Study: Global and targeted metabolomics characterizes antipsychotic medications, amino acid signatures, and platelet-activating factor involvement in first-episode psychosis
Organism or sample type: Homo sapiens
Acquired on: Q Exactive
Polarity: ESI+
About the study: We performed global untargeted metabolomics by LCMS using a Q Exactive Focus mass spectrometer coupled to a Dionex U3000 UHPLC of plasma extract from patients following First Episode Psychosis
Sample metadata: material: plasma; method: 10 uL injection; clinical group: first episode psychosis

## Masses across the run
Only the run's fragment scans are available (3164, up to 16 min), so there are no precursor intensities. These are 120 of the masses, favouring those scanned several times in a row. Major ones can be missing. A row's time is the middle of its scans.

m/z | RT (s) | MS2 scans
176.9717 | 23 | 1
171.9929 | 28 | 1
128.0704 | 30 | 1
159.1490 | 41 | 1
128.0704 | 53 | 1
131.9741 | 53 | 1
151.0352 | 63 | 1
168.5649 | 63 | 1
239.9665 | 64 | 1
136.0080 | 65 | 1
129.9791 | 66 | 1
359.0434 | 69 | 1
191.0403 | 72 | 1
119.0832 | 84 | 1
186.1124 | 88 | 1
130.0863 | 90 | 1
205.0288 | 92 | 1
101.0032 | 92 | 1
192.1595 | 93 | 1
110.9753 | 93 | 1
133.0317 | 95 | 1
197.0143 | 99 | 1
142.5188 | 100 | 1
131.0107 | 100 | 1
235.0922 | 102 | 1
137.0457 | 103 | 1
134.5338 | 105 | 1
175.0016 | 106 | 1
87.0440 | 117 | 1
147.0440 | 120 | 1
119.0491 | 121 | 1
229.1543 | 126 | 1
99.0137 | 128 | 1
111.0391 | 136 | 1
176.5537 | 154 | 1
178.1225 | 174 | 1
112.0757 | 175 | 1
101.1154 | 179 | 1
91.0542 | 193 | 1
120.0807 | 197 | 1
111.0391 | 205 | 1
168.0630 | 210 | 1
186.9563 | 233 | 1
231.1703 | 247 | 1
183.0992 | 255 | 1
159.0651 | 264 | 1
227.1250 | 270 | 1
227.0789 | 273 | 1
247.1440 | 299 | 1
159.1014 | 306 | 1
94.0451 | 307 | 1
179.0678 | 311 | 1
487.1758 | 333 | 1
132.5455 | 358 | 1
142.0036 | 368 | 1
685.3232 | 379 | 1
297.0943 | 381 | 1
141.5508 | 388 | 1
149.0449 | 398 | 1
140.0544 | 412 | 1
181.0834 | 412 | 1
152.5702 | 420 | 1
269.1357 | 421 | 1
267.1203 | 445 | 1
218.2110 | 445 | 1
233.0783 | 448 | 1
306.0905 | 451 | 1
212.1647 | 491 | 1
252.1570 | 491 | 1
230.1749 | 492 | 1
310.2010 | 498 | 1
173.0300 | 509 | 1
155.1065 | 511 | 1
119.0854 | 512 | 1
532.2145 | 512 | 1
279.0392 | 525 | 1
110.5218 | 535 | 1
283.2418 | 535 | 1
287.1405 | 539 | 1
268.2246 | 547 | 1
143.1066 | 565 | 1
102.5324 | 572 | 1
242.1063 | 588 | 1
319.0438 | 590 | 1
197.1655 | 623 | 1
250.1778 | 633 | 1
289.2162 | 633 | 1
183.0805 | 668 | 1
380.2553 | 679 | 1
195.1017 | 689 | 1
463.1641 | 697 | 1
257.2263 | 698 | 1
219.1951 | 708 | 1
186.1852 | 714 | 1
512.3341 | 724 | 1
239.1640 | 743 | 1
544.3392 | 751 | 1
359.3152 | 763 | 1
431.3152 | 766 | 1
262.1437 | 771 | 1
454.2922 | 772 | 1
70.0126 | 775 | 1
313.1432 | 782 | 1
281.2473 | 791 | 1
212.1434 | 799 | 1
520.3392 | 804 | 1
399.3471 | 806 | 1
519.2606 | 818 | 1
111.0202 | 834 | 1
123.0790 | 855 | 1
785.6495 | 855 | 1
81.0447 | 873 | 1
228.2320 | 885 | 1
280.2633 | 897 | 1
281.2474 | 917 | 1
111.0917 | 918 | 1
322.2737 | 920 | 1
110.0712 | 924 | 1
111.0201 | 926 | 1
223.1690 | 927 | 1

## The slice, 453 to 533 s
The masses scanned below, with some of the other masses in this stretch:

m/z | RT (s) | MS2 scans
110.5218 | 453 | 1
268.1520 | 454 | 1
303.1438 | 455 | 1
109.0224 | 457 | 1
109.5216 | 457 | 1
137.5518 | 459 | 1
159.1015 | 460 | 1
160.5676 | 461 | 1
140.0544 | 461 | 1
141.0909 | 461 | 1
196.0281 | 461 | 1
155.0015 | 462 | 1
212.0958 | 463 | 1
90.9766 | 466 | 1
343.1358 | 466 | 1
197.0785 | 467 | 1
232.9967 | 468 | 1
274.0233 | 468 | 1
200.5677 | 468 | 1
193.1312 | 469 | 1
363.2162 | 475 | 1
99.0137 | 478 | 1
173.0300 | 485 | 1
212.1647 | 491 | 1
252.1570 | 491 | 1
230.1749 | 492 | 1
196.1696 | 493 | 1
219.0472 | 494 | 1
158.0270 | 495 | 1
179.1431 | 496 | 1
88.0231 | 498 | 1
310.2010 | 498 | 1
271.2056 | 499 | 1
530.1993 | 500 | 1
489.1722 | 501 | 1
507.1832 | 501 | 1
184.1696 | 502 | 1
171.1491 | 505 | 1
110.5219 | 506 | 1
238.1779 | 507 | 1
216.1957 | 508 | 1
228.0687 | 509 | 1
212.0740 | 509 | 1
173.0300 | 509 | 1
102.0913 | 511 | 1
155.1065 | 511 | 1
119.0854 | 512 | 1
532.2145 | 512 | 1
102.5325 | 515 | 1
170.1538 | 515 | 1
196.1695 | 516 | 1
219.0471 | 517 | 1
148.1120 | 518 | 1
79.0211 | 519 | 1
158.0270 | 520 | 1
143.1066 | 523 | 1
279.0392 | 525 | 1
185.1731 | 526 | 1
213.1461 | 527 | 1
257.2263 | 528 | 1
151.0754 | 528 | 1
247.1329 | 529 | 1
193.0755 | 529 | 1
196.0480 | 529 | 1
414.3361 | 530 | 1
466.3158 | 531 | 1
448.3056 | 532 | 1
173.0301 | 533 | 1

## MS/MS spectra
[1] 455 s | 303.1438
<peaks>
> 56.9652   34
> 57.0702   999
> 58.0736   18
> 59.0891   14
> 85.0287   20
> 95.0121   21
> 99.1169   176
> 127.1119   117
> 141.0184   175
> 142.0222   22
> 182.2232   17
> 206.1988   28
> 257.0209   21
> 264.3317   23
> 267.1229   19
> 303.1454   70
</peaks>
Ion C14H23O7+, likely [M+H]+ of C14H22O7; structure open.
Peak formulas, by exact mass: m/z 303.1454 C14H23O7+ (precursor) | m/z 141.0184 C6H5O4+ (C8H18O3 lost) | m/z 127.1119 C8H15O+ (C6H8O6 lost) | m/z 99.1169 C7H15+ | m/z 57.0702 C4H9+
Chance of each structure for C14H22O7 [M+H]+: CCCCC(CC)C(=O)OCC(O)C1OC(=O)C(O)=C1O: 0.19 | CCCC(CCC)C(=O)OCC(O)C1OC(=O)C(O)=C1O: 0.13 | CCCCC(CC)C(=O)OC1=C(O)C(=O)OC1C(O)CO: 0.06 | CCCCC(CC)C(=O)OC1=C(O)C(C(O)CO)OC1=O: 0.03 | not listed: 0.59

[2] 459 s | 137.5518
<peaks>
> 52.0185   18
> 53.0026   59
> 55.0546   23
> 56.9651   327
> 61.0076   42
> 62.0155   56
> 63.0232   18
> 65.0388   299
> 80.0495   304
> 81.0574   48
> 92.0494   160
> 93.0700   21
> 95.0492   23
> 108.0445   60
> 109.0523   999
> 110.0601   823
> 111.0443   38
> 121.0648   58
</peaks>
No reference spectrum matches. Formula: undetermined.

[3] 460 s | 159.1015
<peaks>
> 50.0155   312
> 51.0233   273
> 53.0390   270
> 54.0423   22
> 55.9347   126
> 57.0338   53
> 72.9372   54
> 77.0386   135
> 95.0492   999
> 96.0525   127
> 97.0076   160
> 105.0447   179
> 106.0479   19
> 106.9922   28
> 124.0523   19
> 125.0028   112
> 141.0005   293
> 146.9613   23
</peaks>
Ion C8H15O3+, likely [M+H]+ of C8H14O3; structure open.
Peak formulas, by exact mass: m/z 95.0492 C6H7O+ | m/z 77.0386 C6H5+ | m/z 57.0338 C3H5O+ (C5H10O2 lost) | m/z 53.0390 C4H5+ (C4H10O3 lost) | m/z 51.0233 C4H3+ | m/z 50.0155 C4H2+•

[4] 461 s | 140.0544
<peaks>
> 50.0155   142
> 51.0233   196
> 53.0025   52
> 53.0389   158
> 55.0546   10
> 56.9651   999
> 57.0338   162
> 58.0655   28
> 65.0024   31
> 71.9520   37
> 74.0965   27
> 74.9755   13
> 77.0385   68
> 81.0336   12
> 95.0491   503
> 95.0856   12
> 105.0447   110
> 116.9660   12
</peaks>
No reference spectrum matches. Formula: undetermined. Small ions: 77.0385 C6H5+, 53.0389 C4H5+, 51.0233 C4H3+.

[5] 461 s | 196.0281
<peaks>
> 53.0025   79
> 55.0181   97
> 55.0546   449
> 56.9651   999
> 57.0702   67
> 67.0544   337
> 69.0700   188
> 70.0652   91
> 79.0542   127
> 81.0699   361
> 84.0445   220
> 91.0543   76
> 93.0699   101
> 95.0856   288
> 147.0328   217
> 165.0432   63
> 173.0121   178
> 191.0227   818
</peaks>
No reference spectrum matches. Formula: undetermined. Small ions: 91.0543 C7H7+, 84.0445 C4H6NO+, 79.0542 C6H7+, 70.0652 C4H8N+, 67.0544 C5H7+, 57.0702 C4H9+, 55.0546 C4H7+, 55.0181 C3H3O+.

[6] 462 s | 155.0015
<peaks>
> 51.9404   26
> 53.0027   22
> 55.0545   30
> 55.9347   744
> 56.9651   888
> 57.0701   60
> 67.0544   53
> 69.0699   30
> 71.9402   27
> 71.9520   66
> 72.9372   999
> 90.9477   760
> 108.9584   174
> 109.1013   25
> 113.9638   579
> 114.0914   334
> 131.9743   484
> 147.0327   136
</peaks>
Likely inorganic or metal-containing ion.

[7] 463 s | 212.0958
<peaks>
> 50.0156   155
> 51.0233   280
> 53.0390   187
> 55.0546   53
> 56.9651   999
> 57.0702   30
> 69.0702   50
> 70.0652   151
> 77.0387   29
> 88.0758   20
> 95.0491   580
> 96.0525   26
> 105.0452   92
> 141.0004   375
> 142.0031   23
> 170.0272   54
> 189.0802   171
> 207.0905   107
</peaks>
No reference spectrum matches. Formula: undetermined. Small ions: 70.0652 C4H8N+, 55.0546 C4H7+, 53.0390 C4H5+, 51.0233 C4H3+.

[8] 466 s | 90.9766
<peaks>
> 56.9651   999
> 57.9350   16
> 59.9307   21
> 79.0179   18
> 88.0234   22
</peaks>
Likely salt cluster ion.

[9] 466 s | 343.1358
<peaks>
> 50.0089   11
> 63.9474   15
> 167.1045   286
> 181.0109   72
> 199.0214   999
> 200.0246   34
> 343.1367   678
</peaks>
Ion C14H24NaO8+, likely [M+Na]+ of C14H24O8; structure open. Class: Organooxygen compounds.
Peak formulas, by exact mass: m/z 343.1367 C14H24NaO8+ (precursor) | m/z 199.0214 C6H8NaO6+ (C8H16O2 lost) | m/z 181.0109 C6H6NaO5+ (C8H18O3 lost) | m/z 167.1045 C8H16NaO2+ (C6H8O6 lost)
Chance of each structure for C14H24O8 [M+Na]+: Valproic acid acyl-glucuronide, CCCC(CCC)C(=O)OC1OC(C(=O)O)C(O)C(O)C1O: 0.16 | Octanoylglucuronide, CCCCCCCC(=O)OC1OC(C(=O)O)C(O)C(O)C1O: 0.04 | CCCCC(CC)C(=O)OC1OC(C(=O)O)C(O)C(O)C1O: 0.04 | not listed: 0.76

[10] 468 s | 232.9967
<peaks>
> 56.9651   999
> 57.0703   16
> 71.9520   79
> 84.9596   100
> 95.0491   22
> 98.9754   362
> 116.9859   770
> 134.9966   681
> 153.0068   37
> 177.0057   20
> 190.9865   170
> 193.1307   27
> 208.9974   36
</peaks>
Likely calcium adduct ion: CaC6H9O7+.

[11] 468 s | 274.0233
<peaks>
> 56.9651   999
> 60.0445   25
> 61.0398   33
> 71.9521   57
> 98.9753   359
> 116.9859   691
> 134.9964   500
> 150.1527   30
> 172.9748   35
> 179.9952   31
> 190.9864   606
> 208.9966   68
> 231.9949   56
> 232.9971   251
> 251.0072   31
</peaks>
Likely calcium adduct ion: CaC8H12NO7+.

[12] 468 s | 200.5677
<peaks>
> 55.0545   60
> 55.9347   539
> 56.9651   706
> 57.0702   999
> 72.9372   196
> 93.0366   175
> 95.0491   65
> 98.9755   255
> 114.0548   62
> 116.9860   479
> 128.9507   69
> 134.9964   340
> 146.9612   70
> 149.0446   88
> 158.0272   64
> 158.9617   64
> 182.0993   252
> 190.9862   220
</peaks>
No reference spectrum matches. Formula: undetermined.

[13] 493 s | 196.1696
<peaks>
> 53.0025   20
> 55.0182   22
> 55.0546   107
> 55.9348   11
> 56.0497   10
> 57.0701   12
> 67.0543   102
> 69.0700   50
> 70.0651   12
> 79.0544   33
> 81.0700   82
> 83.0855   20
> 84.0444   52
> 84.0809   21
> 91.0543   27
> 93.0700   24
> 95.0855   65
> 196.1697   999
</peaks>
Ion formula C12H22NO+; adduct and structure open.
Peak formulas, by exact mass: m/z 196.1697 C12H22NO+ (precursor) | m/z 95.0855 C7H11+ (C5H11NO lost) | m/z 93.0700 C7H9+ (C5H13NO lost) | m/z 91.0543 C7H7+ | m/z 84.0809 C5H10N+ (C7H12O lost) | m/z 84.0444 C4H6NO+ (C8H16 lost) | m/z 83.0855 C6H11+ (C6H11NO lost) | m/z 81.0700 C6H9+ (C6H13NO lost) | m/z 79.0544 C6H7+ (C6H15NO lost) | m/z 70.0651 C4H8N+ (C8H14O lost) | m/z 69.0700 C5H9+ (C7H13NO lost) | m/z 67.0543 C5H7+ (C7H15NO lost) | m/z 57.0701 C4H9+ (C8H13NO lost) | m/z 56.0497 C3H6N+ (C9H16O lost) | m/z 55.0546 C4H7+ (C8H15NO lost) | m/z 55.0182 C3H3O+ (C9H19N lost) | m/z 53.0025 C3HO+ (C9H21N lost)

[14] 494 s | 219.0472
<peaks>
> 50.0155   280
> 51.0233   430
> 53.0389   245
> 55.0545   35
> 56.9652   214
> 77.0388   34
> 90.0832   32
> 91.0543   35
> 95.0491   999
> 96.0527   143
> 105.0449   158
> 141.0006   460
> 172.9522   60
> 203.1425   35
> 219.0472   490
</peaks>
[M+H]+ of C12H10O2S: Diphenylsulfone, O=S(=O)(c1ccccc1)c1ccccc1. Class: Benzene and substituted derivatives.
Peak formulas, by exact mass: m/z 219.0472 C12H11O2S+ (precursor) | m/z 141.0006 C6H5O2S+ (piece *S(=O)(=O)c1ccccc1) | m/z 95.0491 C6H7O+ (C6H4OS lost) | m/z 53.0389 C4H5+ (C8H6O2S lost) | m/z 51.0233 C4H3+ (C8H8O2S lost) | m/z 50.0155 C4H2+•
Chance of each structure for C12H10O2S [M+H]+: Diphenylsulfone, O=S(=O)(c1ccccc1)c1ccccc1: 0.92 | not listed: 0.08

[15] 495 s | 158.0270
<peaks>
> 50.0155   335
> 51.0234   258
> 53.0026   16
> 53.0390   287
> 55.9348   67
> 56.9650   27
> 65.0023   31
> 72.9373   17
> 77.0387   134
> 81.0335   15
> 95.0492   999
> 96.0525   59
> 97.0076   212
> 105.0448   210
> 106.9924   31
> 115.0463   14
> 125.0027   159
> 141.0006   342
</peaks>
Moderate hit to Benzenesulfonamide, NS(=O)(=O)c1ccccc1; C6H7NO2S as [M+H]+. The formula is firmer than the structure.
Peak formulas, by exact mass: m/z 95.0492 C6H7O+ (HNOS lost) | m/z 81.0335 C5H5O+ (CH3NOS lost) | m/z 77.0387 C6H5+ (H3NO2S lost) | m/z 65.0023 C4HO+ (C2H7NOS lost) | m/z 53.0390 C4H5+ (C2H3NO2S lost) | m/z 51.0234 C4H3+ (C2H5NO2S lost) | m/z 50.0155 C4H2+•

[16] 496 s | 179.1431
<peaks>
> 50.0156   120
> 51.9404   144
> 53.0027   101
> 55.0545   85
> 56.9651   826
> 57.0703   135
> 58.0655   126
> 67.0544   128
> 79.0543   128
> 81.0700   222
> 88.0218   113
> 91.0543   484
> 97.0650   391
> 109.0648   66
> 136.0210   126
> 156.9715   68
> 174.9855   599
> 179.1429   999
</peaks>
Ion C12H19O+, likely [M+H]+ of C12H18O; structure open.

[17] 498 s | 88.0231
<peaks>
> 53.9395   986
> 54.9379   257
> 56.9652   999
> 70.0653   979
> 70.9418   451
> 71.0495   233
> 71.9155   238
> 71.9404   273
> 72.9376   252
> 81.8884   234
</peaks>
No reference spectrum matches. Formula: undetermined.

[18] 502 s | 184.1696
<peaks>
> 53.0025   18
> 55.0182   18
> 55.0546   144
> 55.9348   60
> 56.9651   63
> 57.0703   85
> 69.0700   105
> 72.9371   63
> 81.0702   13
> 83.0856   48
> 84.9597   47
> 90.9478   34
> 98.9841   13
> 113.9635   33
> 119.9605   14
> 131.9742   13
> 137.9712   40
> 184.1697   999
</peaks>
Ion formula C11H22NO+; adduct and structure open.
Peak formulas, by exact mass: m/z 184.1697 C11H22NO+ (precursor) | m/z 83.0856 C6H11+ (C5H11NO lost) | m/z 81.0702 C6H9+ (C5H13NO lost) | m/z 69.0700 C5H9+ (C6H13NO lost) | m/z 57.0703 C4H9+ (C7H13NO lost) | m/z 55.0546 C4H7+ (C7H15NO lost) | m/z 55.0182 C3H3O+ (C8H19N lost) | m/z 53.0025 C3HO+

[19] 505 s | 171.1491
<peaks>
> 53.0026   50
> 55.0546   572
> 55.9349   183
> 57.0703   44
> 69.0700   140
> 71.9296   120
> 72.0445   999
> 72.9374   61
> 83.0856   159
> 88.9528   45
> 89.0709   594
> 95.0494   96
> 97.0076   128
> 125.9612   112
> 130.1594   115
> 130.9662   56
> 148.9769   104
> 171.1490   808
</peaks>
Ion C9H19N2O+, likely [M+H]+ of C9H18N2O; structure open.
Peak formulas, by exact mass: m/z 171.1490 C9H19N2O+ (precursor) | m/z 89.0709 C3H9N2O+ (C6H10 lost) | m/z 83.0856 C6H11+ (C3H8N2O lost) | m/z 72.0445 C3H6NO+ (C6H13N lost) | m/z 69.0700 C5H9+ (C4H10N2O lost) | m/z 57.0703 C4H9+ (C5H10N2O lost) | m/z 55.0546 C4H7+ (C5H12N2O lost) | m/z 53.0026 C3HO+
Chance of each structure for C9H18N2O [M+H]+: 3-Cyclohexyl-1,1-dimethylurea, CN(C)C(=O)NC1CCCCC1: 0.30 | N,N,4,4,6-pentamethyl-5,6-dihydro-1,3-oxazin-2-amine, CC1CC(C)(C)N=C(N(C)C)O1: 0.03 | not listed: 0.67

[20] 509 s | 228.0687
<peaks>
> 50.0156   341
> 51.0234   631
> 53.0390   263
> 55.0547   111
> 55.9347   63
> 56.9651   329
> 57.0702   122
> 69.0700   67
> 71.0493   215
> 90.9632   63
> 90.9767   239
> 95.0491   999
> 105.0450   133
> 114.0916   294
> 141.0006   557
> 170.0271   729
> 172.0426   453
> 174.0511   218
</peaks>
Ion C10H14NO3S+, likely [M+H]+ of C10H13NO3S; structure open. Class: Benzene and substituted derivatives.
Peak formulas, by exact mass: m/z 172.0426 C7H10NO2S+ (C3H4O lost) | m/z 170.0271 C7H8NO2S+ (C3H6O lost) | m/z 141.0006 C6H5O2S+ (C4H9NO lost) | m/z 114.0916 C6H12NO+ (C4H2O2S lost) | m/z 95.0491 C6H7O+ (C4H7NO2S lost) | m/z 71.0493 C4H7O+ (C6H7NO2S lost) | m/z 69.0700 C5H9+ (C5H5NO3S lost) | m/z 57.0702 C4H9+ (C6H5NO3S lost) | m/z 55.0547 C4H7+ (C6H7NO3S lost) | m/z 53.0390 C4H5+ (C6H9NO3S lost) | m/z 51.0234 C4H3+ (C6H11NO3S lost) | m/z 50.0156 C4H2+•
Chance of each structure for C10H13NO3S [M+H]+: N-(3-oxobutyl)benzenesulfonamide, CC(=O)CCNS(=O)(=O)c1ccccc1: 0.36 | not listed: 0.64

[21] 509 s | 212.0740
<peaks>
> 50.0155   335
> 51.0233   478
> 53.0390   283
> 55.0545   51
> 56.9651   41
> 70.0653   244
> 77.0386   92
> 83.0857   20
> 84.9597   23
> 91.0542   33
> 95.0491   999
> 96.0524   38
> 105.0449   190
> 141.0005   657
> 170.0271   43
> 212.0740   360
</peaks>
Ion formula probably C10H14NO2S+.
Peak formulas, by exact mass: m/z 212.0740 C10H14NO2S+ (precursor) | m/z 170.0271 C7H8NO2S+ (C3H6 lost) | m/z 141.0005 C6H5O2S+ (C4H9N lost) | m/z 95.0491 C6H7O+ (C4H7NOS lost) | m/z 77.0386 C6H5+ (C4H9NO2S lost) | m/z 70.0653 C4H8N+ (C6H6O2S lost) | m/z 55.0545 C4H7+ (C6H7NO2S lost) | m/z 53.0390 C4H5+ (C6H9NO2S lost) | m/z 51.0233 C4H3+ (C6H11NO2S lost) | m/z 50.0155 C4H2+•
Chance of each structure for C10H13NO2S [M+H]+: 1-(benzenesulfonyl)pyrrolidine, O=S(=O)(c1ccccc1)N1CCCC1: 0.44 | not listed: 0.56

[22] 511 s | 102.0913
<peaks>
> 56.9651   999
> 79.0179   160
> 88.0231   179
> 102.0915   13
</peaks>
Ion formula C5H12NO+; adduct and structure open. Another ion of the same compound would help confirm this. Much of the strong signal is not assigned to this ion.

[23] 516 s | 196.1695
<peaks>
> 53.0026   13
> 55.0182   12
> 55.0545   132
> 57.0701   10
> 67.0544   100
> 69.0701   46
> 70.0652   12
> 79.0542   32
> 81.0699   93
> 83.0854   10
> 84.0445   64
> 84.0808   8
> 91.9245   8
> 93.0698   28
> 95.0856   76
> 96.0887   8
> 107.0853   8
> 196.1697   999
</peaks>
Ion formula C12H22NO+; adduct and structure open.
Peak formulas, by exact mass: m/z 196.1697 C12H22NO+ (precursor) | m/z 107.0853 C8H11+ (C4H11NO lost) | m/z 95.0856 C7H11+ (C5H11NO lost) | m/z 93.0698 C7H9+ (C5H13NO lost) | m/z 84.0808 C5H10N+ (C7H12O lost) | m/z 84.0445 C4H6NO+ (C8H16 lost) | m/z 83.0854 C6H11+ (C6H11NO lost) | m/z 81.0699 C6H9+ (C6H13NO lost) | m/z 79.0542 C6H7+ (C6H15NO lost) | m/z 70.0652 C4H8N+ (C8H14O lost) | m/z 69.0701 C5H9+ (C7H13NO lost) | m/z 67.0544 C5H7+ (C7H15NO lost) | m/z 57.0701 C4H9+ (C8H13NO lost) | m/z 55.0545 C4H7+ (C8H15NO lost) | m/z 55.0182 C3H3O+ (C9H19N lost) | m/z 53.0026 C3HO+ (C9H21N lost)

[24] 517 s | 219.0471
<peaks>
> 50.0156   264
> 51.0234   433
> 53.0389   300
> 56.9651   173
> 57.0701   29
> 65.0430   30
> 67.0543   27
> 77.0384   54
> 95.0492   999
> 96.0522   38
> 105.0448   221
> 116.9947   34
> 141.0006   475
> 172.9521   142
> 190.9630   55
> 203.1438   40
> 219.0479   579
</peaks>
[M+H]+ of C12H10O2S: Diphenylsulfone, O=S(=O)(c1ccccc1)c1ccccc1. Class: Benzene and substituted derivatives.
Peak formulas, by exact mass: m/z 219.0479 C12H11O2S+ (precursor) | m/z 141.0006 C6H5O2S+ (piece *S(=O)(=O)c1ccccc1) | m/z 95.0492 C6H7O+ (C6H4OS lost) | m/z 77.0384 C6H5+ phenyl | m/z 53.0389 C4H5+ (C8H6O2S lost) | m/z 51.0234 C4H3+ (C8H8O2S lost) | m/z 50.0156 C4H2+•
Chance of each structure for C12H10O2S [M+H]+: Diphenylsulfone, O=S(=O)(c1ccccc1)c1ccccc1: 0.92 | not listed: 0.08

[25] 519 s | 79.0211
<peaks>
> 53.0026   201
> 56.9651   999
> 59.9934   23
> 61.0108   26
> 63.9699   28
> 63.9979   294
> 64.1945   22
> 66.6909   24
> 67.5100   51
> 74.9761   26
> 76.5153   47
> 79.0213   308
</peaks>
Ion formula C2H7OS+; adduct and structure open. Much of the strong signal is not assigned to this ion.

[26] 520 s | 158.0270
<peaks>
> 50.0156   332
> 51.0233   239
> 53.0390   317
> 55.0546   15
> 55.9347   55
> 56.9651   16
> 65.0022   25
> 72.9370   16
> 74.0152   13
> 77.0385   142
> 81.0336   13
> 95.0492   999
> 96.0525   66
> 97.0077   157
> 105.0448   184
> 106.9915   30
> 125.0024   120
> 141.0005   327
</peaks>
[M+H]+ of C6H7NO2S. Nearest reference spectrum Benzenesulfonamide, NS(=O)(=O)c1ccccc1; the fit is partial, so an isomer is as likely.
Peak formulas, by exact mass: m/z 95.0492 C6H7O+ (HNOS lost) | m/z 81.0336 C5H5O+ (CH3NOS lost) | m/z 77.0385 C6H5+ (H3NO2S lost) | m/z 65.0022 C4HO+ (C2H7NOS lost) | m/z 53.0390 C4H5+ (C2H3NO2S lost) | m/z 51.0233 C4H3+ (C2H5NO2S lost) | m/z 50.0156 C4H2+•

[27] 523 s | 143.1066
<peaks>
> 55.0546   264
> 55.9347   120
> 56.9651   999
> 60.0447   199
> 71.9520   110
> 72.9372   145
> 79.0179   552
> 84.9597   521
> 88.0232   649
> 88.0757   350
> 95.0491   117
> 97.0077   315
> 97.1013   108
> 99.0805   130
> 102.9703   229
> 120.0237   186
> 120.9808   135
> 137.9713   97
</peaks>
Ion C8H15O2+, likely [M+H]+ of C8H14O2; structure open. Much of the strong signal is not assigned to this ion.

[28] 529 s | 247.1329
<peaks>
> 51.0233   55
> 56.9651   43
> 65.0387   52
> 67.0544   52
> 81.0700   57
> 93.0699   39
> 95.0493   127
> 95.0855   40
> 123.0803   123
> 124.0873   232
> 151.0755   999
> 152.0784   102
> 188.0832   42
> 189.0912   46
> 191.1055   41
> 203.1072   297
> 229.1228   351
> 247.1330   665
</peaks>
Ion formula C15H19O3+; adduct and structure open.
Peak formulas, by exact mass: m/z 247.1330 C15H19O3+ (precursor) | m/z 229.1228 C15H17O2+ (H2O lost) | m/z 203.1072 C13H15O2+ (C2H4O lost) | m/z 191.1055 C12H15O2+ (C3H4O lost) | m/z 189.0912 C12H13O2+ (C3H6O lost) | m/z 151.0755 C9H11O2+ (C6H8O lost) | m/z 123.0803 C8H11O+ (C7H8O2 lost) | m/z 95.0855 C7H11+ (C8H8O3 lost) | m/z 95.0493 C6H7O+ (C9H12O2 lost) | m/z 81.0700 C6H9+ (C9H10O3 lost) | m/z 67.0544 C5H7+ (C10H12O3 lost) | m/z 65.0387 C5H5+ (C10H14O3 lost) | m/z 51.0233 C4H3+ (C11H16O3 lost)

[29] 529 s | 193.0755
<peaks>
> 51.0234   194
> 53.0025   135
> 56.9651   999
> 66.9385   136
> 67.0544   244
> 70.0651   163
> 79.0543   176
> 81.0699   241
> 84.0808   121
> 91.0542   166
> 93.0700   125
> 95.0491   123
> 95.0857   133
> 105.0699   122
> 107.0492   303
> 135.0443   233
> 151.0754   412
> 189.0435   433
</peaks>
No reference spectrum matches. Formula: undetermined. Small ions: 91.0542 C7H7+, 84.0808 C5H10N+, 81.0699 C6H9+, 70.0651 C4H8N+, 67.0544 C5H7+, 51.0234 C4H3+.

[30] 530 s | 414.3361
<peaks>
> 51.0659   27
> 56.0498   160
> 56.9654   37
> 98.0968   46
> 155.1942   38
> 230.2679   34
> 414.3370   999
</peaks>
Ion formula C27H44NO2+; adduct and structure open.
Peak formulas, by exact mass: m/z 414.3370 C27H44NO2+ (precursor) | m/z 98.0968 C6H12N+ | m/z 56.0498 C3H6N+
Chance of each structure for C27H43NO2 [M+H]+: Ziebeimine, CC1CCC2C(C)C3=C(CN2C1)C1CC2C(CC(O)C4CC(O)CCC42C)C1CC3: 0.16 | CC1CCC2C(C)C3C(CC4C5CC=C6CC(O)CCC6(C)C5CCC43C)ON2C1: 0.04 | CC1CCC2C(C)C3C(CC4C5C(O)C=C6CC(O)CCC6(C)C5CCC43C)N2C1: 0.04 | Veralkamine, CC1CCC(C(C)C2(C)C3=CCC4C(CC=C5CC(O)CCC54C)C3CC2O)NC1: 0.04 | not listed: 0.72

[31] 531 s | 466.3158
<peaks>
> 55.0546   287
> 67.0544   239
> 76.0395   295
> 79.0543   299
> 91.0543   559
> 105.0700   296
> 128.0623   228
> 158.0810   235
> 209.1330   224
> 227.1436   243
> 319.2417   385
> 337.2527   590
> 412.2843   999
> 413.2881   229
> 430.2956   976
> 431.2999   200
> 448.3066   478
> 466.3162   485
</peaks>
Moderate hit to glycocholic acid, CC(CCC(=O)NCC(=O)O)C1CCC2C3C(O)CC4CC(O)CCC4(C)C3CC(O)C12C; C26H43NO6 as [M+H]+. The formula is firmer than the structure. (Steroids and steroid derivatives).
Peak formulas, by exact mass: m/z 466.3162 C26H44NO6+ (precursor) | m/z 448.3066 C26H42NO5+ (H2O lost) | m/z 430.2956 C26H40NO4+ (2 H2O lost) | m/z 412.2843 C26H38NO3+ (3 H2O lost) | m/z 337.2527 C24H33O+ | m/z 319.2417 C24H31+ | m/z 227.1436 C16H19O+ | m/z 209.1330 C16H17+ | m/z 158.0810 C7H12NO3+ | m/z 105.0700 C8H9+ | m/z 79.0543 C6H7+ | m/z 76.0395 C2H6NO2+

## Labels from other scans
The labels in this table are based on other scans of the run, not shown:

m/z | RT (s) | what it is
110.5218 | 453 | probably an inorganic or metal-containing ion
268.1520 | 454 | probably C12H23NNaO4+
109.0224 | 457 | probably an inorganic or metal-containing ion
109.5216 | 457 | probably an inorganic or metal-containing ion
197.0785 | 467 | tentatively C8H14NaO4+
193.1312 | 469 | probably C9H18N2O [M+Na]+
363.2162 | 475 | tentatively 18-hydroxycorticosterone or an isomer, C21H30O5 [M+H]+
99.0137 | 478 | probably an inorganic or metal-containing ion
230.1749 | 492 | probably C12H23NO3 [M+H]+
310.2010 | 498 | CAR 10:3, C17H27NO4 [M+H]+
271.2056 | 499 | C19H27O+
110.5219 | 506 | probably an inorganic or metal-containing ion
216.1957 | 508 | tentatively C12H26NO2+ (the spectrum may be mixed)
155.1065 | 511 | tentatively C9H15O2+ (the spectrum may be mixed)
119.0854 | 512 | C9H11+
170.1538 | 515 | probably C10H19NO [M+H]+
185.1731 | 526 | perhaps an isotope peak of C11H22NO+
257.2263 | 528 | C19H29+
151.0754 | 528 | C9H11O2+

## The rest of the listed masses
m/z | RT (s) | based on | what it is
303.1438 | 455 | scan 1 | probably C14H22O7 [M+H]+
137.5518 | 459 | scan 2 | unknown
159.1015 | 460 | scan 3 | probably C8H14O3 [M+H]+
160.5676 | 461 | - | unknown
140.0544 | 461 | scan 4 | unknown
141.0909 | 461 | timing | probably [M+H-H2O]+ of the molecule that gives 159.1015 (C8H14O3)
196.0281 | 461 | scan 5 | unknown
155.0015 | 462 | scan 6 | probably an inorganic or metal-containing ion
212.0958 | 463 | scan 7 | unknown
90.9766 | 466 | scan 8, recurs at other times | probably a salt cluster ion (perhaps background, or a peak's tail)
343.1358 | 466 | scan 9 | probably C14H24O8 [M+Na]+
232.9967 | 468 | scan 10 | probably a calcium adduct ion
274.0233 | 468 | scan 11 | probably a calcium adduct ion
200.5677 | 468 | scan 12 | unknown
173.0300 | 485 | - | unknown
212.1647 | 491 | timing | probably [M+H-H2O]+ of the molecule that gives 230.1749 (C12H23NO3)
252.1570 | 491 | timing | probably [M+Na]+ of the molecule that gives 230.1749 (C12H23NO3)
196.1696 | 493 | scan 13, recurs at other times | C12H22NO+ (perhaps background, or a peak's tail)
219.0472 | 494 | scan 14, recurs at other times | Diphenylsulfone, C12H10O2S [M+H]+, usually a lab contaminant (perhaps background, or a peak's tail)
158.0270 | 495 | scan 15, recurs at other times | tentatively Benzenesulfonamide or an isomer, C6H7NO2S [M+H]+ (perhaps background, or a peak's tail)
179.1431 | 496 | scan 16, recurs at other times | probably C12H18O [M+H]+ (perhaps background, or a peak's tail)
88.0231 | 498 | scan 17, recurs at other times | unknown (perhaps background, or a peak's tail)
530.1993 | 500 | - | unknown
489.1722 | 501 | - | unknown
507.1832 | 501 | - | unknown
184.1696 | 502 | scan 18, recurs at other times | C11H22NO+ (perhaps background, or a peak's tail)
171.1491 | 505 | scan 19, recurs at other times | probably C9H18N2O [M+H]+ (perhaps background, or a peak's tail)
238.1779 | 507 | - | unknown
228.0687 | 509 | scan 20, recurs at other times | probably C10H13NO3S [M+H]+ (perhaps background, or a peak's tail)
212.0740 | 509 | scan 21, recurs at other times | tentatively C10H14NO2S+ (perhaps background, or a peak's tail)
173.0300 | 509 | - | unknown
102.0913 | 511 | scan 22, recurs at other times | probably C5H12NO+ (the spectrum may be mixed) (perhaps background, or a peak's tail)
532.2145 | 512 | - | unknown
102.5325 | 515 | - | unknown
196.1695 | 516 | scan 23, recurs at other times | C12H22NO+ (perhaps background, or a peak's tail)
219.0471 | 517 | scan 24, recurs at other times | Diphenylsulfone, C12H10O2S [M+H]+, usually a lab contaminant (perhaps background, or a peak's tail)
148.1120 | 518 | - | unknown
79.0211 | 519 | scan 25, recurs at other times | probably C2H7OS+ (the spectrum may be mixed) (perhaps background, or a peak's tail)
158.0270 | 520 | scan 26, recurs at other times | tentatively Benzenesulfonamide or an isomer, C6H7NO2S [M+H]+ (perhaps background, or a peak's tail)
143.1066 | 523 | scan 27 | probably C8H14O2 [M+H]+ (the spectrum may be mixed)
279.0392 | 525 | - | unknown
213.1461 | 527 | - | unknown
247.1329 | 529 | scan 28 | C15H19O3+
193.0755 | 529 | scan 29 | unknown
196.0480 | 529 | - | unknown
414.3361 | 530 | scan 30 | C27H44NO2+
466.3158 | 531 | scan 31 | tentatively glycocholic acid or an isomer, C26H43NO6 [M+H]+
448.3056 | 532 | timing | probably [M+H-H2O]+ of the molecule that gives 466.3158 (tentatively glycocholic acid or an isomer)
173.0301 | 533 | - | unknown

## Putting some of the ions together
- At 460 s, 2 masses probably come from one molecule, C8H14O3: 159.1015 [M+H]+ and 141.0909 [M+H-H2O]+.
- At 492 s, 3 masses probably come from one molecule, C12H23NO3: 230.1749 [M+H]+, 252.1570 [M+Na]+ and 212.1647 [M+H-H2O]+.
- At 531 s, 2 masses probably come from one molecule, tentatively glycocholic acid or an isomer (C26H43NO6): 466.3158 [M+H]+ and 448.3056 [M+H-H2O]+.